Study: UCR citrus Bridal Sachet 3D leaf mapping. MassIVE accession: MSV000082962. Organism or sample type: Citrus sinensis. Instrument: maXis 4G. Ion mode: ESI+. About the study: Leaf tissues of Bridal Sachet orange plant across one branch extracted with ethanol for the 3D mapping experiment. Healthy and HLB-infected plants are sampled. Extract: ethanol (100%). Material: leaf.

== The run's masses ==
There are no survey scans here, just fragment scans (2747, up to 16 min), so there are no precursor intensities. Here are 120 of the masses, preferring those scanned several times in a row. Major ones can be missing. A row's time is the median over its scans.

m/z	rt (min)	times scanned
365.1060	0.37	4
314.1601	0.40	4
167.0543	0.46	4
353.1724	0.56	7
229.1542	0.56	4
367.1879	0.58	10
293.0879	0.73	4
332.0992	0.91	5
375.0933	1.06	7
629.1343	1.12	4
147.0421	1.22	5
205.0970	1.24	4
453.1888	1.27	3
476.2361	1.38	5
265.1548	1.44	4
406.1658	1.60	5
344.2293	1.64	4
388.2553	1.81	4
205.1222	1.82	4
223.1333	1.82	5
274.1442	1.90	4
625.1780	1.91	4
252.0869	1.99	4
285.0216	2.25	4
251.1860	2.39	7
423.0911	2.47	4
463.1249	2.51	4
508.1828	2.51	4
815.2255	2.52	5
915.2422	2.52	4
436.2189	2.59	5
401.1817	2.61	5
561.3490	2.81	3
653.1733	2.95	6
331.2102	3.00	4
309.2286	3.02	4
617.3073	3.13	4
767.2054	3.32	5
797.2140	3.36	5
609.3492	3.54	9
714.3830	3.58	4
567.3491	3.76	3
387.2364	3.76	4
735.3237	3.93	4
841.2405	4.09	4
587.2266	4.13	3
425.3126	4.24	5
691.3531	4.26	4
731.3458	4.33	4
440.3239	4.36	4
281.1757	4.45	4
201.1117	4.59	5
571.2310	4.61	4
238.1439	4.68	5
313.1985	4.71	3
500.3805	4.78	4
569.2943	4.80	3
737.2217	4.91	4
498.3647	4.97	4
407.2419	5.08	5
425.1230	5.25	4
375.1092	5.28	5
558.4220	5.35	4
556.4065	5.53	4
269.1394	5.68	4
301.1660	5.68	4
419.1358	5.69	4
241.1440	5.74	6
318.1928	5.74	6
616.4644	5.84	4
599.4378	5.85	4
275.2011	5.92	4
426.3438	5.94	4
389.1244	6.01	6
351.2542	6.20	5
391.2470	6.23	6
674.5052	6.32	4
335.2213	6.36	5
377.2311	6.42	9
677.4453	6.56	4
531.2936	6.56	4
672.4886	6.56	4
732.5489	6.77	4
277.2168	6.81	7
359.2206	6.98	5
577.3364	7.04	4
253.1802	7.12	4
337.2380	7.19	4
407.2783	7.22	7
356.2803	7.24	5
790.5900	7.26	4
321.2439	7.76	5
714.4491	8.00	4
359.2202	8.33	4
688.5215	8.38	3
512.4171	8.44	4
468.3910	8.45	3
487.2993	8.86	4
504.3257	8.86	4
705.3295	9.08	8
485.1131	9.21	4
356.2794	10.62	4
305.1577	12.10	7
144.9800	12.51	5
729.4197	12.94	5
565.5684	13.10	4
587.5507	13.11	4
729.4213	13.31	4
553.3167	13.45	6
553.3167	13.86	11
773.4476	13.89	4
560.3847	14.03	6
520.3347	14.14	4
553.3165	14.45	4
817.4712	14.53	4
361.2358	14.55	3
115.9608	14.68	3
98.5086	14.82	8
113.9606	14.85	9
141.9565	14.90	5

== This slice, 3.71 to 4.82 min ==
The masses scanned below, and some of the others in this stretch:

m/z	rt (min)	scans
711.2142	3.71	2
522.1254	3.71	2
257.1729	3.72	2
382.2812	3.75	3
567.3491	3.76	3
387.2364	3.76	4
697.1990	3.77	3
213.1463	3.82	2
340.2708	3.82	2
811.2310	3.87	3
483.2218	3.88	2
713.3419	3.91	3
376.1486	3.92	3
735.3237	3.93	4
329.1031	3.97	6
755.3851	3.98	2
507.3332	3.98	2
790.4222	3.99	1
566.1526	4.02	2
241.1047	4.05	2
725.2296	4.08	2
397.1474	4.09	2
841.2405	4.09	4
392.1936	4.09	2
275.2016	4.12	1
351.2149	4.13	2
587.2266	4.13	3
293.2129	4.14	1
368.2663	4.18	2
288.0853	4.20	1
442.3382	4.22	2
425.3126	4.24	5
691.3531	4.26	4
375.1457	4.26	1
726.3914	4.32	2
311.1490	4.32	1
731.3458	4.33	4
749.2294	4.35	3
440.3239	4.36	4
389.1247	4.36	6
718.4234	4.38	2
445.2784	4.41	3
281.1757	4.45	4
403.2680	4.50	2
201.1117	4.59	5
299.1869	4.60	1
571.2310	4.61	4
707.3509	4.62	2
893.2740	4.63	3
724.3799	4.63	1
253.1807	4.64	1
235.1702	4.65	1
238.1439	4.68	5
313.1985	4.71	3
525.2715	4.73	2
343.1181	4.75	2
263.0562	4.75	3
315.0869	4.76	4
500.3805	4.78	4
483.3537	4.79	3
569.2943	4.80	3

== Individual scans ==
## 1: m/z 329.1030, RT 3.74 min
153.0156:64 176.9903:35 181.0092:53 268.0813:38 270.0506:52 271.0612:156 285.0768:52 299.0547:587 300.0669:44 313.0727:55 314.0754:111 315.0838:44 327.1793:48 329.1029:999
Ion C18H17O6+, likely [M+H]+ of C18H16O6; structure open. Likely class: Flavonoids.
Ranked candidates for C18H16O6 [M+H]+:
- 4'-Hydroxy-5,6,7-trimethoxyflavone, COc1cc2oc(-c3ccc(O)cc3)cc(=O)c2c(OC)c1OC: 0.06
- 5-Hydroxy-7,8,4'-trimethoxyflavone, COc1ccc(-c2cc(=O)c3c(O)cc(OC)c(OC)c3o2)cc1: 0.05
- none of these: 0.89
Peaks:
- 299.0547: C16H11O6+ loss of C2H6
- 314.0754: C17H14O6+•
- 315.0838: C17H15O6+ loss of CH2
- 329.1029: C18H17O6+ (precursor)

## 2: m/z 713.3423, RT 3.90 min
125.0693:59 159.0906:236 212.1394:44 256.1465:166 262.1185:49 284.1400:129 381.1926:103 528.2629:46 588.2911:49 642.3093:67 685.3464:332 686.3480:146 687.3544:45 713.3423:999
Ion C37H45N8O7+, likely [M+H]+ of C37H44N8O7; structure open. Likely class: Carboxylic acids and derivatives.
Ranked candidates for C37H44N8O7 [M+H]+:
- CC1NC(=O)CNC(=O)CNC(=O)C(Cc2ccccc2)NC(=O)C(Cc2c[nH]c3ccccc23)NC(=O)C2CCCN2C(=O)C2CCCN2C1=O (in silico): 0.21
- none of these: 0.79
Peaks:
- 159.0906: C10H11N2+
- 212.1394: C10H18N3O2+
- 262.1185: C13H16N3O3+
- 642.3093: C35H42N6O6+•
- 685.3464: C36H45N8O6+ loss of CO
- 713.3423: C37H45N8O7+ (precursor)

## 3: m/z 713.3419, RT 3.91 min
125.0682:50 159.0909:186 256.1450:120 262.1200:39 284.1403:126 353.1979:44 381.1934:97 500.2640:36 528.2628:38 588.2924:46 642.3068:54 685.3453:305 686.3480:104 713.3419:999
Ion C37H45N8O7+, likely [M+H]+ of C37H44N8O7; structure open. Likely class: Carboxylic acids and derivatives.
Ranked candidates for C37H44N8O7 [M+H]+:
- CC1NC(=O)CNC(=O)CNC(=O)C(Cc2ccccc2)NC(=O)C(Cc2c[nH]c3ccccc23)NC(=O)C2CCCN2C(=O)C2CCCN2C1=O (in silico): 0.21
- none of these: 0.79
Peaks:
- 159.0909: C10H11N2+
- 685.3453: C36H45N8O6+ loss of CO
- 713.3419: C37H45N8O7+ (precursor)

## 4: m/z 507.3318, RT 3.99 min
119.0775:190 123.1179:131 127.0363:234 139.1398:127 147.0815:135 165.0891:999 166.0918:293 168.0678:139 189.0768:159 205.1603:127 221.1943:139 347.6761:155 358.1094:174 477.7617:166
No confident match or formula.

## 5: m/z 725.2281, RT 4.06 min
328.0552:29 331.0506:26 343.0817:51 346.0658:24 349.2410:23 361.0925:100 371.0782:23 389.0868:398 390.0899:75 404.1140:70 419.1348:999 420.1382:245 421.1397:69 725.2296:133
Ion C33H41O18+, likely [M+H]+ of C33H40O18; structure open. Likely class: Flavonoids.
Ranked candidates for C33H40O18 [M+H]+:
- Natsudaidain 3-(4-O-3-hydroxy-3-methylglutaroylglucoside), COc1ccc(-c2oc3c(OC)c(OC)c(OC)c(OC)c3c(=O)c2OC2OC(CO)C(OC(=O)CC(C)(O)CC(=O)O)C(O)C2O)cc1OC: 0.43
- COc1ccc(-c2oc3c(OC)c(OC)c(OC)c(OC)c3c(=O)c2OC2OC(COC(=O)CC(C)(O)CC(=O)O)C(O)C(O)C2O)cc1OC: 0.36
- none of these: 0.21
Peaks:
- 343.0817: C18H15O7+
- 361.0925: C18H17O8+
- 389.0868: C19H17O9+
- 419.1348: C21H23O9+
- 725.2296: C33H41O18+ (precursor)

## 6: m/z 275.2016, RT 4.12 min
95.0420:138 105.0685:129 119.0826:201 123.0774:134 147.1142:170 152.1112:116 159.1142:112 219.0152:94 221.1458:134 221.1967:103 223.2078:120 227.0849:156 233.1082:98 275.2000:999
Ion formula probably C18H27O2+. This ion alone may not settle the call. Some main peaks are unassigned, so the spectrum may be mixed.

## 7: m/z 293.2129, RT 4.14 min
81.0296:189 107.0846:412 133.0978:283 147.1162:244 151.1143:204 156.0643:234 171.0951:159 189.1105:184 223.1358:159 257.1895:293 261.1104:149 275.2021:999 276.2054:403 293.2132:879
Precursor loses H2O to 275.2021, 2 H2O to 257.1895.

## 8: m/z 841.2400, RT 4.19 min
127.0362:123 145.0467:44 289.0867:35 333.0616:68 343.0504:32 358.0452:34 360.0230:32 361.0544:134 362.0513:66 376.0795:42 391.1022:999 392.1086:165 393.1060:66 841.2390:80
Ion formula probably C37H45O22+.
Peaks:
- 333.0616: C16H13O8+
- 361.0544: C17H13O9+
- 391.1022: C19H19O9+
- 392.1086: C19H20O9+•
- 841.2390: C37H45O22+ (precursor)

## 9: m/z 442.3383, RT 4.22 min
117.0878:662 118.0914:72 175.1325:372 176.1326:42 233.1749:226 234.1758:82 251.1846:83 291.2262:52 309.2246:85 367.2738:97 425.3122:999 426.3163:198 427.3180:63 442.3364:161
Ion formula probably C21H48NO8+. This ion alone may not settle the call.
Peaks:
- 175.1325: C9H19O3+
- 233.1749: C12H25O4+
- 251.1846: C12H27O5+
- 309.2246: C15H33O6+
- 425.3122: C21H45O8+ loss of NH3
- 442.3364: C21H48NO8+ (precursor)

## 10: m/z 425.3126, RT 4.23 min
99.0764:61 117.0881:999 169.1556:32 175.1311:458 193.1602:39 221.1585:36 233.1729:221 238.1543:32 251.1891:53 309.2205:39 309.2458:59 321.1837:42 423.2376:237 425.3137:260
Ion formula probably C21H45O8+. This scan alone may not settle the call. Some main peaks are unassigned, so the spectrum may be mixed.

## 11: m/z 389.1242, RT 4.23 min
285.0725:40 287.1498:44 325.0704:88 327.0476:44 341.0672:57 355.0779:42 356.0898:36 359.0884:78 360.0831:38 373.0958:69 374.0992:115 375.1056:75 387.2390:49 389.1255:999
No annotation.

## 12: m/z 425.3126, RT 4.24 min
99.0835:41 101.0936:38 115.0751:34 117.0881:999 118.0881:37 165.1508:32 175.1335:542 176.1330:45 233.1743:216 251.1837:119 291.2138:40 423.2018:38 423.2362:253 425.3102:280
Ion formula probably C21H45O8+. This scan alone may not settle the call.

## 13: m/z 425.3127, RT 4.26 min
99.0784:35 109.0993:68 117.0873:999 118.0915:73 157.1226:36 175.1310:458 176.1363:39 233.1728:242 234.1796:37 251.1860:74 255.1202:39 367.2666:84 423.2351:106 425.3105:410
Ion formula probably C21H45O8+. This scan alone may not settle the call.

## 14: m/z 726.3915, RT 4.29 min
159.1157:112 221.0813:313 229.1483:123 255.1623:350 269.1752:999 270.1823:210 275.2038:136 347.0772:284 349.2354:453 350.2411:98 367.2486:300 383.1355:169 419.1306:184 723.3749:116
Ion formula probably C33H60NO16+.
Peaks:
- 159.1157: C12H15+
- 221.0813: C12H13O4+
- 255.1623: C17H21NO+•
- 269.1752: C15H25O4+
- 349.2354: C21H33O4+
- 383.1355: C21H21NO6+•

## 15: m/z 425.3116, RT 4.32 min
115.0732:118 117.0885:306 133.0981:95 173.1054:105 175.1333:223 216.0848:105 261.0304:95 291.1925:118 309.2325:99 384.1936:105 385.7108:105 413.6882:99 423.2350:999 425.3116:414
Ion formula probably C21H45O8+. This scan alone may not settle the call. Some main peaks are unassigned, so the spectrum may be mixed.

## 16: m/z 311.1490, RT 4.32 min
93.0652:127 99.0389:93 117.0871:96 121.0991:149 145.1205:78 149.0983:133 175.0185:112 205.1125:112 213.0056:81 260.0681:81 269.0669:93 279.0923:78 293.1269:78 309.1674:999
No annotation.

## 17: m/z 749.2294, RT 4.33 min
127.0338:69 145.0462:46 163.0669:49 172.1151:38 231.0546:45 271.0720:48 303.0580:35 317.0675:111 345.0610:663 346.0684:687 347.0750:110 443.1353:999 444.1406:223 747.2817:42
Ion formula probably C35H41O18+.
Peaks:
- 345.0610: C17H13O8+
- 346.0684: C17H14O8+•
- 347.0750: C17H15O8+
- 443.1353: C16H27O14+

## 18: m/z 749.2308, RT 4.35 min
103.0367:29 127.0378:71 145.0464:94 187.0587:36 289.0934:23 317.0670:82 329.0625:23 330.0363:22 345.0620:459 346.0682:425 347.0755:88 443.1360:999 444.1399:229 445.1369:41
Ion formula probably C33H42NaO18+. This scan alone may not settle the call.
Peaks:
- 127.0378: C6H7O3+
- 145.0464: C4H10NaO4+
- 345.0620: C8H18NaO13+
- 346.0682: C17H14O8+•
- 347.0755: C17H15O8+

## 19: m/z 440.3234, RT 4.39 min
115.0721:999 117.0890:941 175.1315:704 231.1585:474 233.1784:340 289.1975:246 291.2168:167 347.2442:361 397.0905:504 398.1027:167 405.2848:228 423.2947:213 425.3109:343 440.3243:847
Precursor loses NH3 to 423.2947, H2O + NH3 to 405.2848.

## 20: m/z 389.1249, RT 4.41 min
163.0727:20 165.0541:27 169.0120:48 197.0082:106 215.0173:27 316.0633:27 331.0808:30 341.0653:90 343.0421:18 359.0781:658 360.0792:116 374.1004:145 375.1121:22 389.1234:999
Composition C20H21O8+; not identified further. This scan alone may not settle the call.

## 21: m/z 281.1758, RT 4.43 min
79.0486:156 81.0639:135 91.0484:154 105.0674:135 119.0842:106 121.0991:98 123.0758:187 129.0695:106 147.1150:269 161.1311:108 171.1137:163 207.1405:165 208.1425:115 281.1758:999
Composition C16H25O4+; not identified further. Some main peaks are unassigned, so the spectrum may be mixed.

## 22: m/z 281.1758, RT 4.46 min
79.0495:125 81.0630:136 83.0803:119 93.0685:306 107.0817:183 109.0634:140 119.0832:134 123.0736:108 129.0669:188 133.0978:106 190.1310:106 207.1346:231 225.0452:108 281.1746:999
Ion formula probably C16H25O4+. Some main peaks are unassigned, so the spectrum may be mixed.

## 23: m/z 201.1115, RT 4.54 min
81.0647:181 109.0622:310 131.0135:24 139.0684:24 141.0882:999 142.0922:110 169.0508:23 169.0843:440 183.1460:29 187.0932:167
Composition C10H17O4+; not identified further. This scan alone may not settle the call. Some main peaks are unassigned, so the spectrum may be mixed.

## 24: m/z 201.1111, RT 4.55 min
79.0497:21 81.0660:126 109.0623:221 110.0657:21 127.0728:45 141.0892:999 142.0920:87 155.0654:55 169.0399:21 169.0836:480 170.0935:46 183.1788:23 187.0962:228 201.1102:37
Ion formula probably C10H17O4+. This scan alone may not settle the call. Some main peaks are unassigned, so the spectrum may be mixed.

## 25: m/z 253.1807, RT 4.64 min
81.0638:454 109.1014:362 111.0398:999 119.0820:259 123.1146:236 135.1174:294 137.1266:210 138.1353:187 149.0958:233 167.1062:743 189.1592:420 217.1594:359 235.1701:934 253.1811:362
Composition C15H25O3+; not identified further. Some main peaks are unassigned, so the spectrum may be mixed.

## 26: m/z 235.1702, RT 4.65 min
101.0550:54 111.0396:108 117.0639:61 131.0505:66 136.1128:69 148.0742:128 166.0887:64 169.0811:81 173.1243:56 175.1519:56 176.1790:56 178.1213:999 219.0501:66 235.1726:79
Ion formula probably C15H23O2+. This ion alone may not settle the call. Some main peaks are unassigned, so the spectrum may be mixed.

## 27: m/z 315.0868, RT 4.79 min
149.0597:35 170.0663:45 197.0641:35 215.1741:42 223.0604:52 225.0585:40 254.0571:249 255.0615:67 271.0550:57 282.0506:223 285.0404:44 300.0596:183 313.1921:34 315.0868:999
Composition C17H15O6+; not identified further.
Peaks:
- 149.0597: C9H9O2+
- 223.0604: C11H11O5+ loss of C6H4O
- 254.0571: C15H10O4+•
- 282.0506: C16H10O5+•
- 300.0596: C16H12O6+•
- 315.0868: C17H15O6+ (precursor)

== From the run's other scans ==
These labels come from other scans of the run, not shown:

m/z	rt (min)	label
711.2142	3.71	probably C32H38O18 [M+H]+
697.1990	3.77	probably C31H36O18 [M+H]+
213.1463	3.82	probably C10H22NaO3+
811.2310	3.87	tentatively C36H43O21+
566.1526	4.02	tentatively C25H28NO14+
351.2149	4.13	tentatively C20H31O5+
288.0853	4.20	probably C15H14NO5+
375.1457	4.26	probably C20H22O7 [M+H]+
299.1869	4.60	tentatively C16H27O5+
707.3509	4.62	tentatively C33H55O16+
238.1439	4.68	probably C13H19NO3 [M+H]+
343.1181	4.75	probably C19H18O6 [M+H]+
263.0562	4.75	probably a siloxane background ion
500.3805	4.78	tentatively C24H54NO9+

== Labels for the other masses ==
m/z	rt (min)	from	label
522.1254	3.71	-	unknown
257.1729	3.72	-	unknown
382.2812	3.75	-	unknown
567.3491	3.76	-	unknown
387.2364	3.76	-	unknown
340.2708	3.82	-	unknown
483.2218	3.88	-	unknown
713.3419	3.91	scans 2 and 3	probably C37H44N8O7 [M+H]+
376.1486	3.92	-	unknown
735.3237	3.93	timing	probably [M+Na]+ of the molecule that gives 713.3419 (C37H44N8O7)
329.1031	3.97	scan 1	probably C18H16O6 [M+H]+
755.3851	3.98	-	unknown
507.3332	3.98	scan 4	unknown
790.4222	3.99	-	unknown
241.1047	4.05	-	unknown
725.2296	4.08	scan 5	probably C33H40O18 [M+H]+
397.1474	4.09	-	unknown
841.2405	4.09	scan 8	tentatively C37H45O22+
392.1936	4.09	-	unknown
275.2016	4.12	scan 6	tentatively C18H27O2+ (the spectrum may be mixed)
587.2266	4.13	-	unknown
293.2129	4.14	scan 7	unknown
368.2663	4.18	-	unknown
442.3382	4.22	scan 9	tentatively C21H48NO8+
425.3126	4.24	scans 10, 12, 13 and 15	tentatively C21H45O8+ (the spectrum may be mixed)
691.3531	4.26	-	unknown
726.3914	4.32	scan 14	tentatively C33H60NO16+
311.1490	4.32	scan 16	unknown
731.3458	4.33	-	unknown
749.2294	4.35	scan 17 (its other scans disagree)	tentatively C35H41O18+
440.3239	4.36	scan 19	unknown
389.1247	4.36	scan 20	probably C20H21O8+
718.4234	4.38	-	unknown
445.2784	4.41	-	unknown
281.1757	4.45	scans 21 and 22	probably C16H25O4+ (the spectrum may be mixed)
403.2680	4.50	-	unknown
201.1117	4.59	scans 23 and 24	probably C10H17O4+ (the spectrum may be mixed)
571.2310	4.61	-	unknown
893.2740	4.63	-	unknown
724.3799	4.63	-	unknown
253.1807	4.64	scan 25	probably C15H25O3+ (the spectrum may be mixed)
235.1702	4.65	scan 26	tentatively C15H23O2+ (the spectrum may be mixed)
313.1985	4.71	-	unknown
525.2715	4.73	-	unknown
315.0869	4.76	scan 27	C17H15O6+
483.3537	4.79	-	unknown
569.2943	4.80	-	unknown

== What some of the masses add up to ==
- At 3.91 min, 2 masses probably come from one molecule, C37H44N8O7: 713.3419 [M+H]+ and 735.3237 [M+Na]+.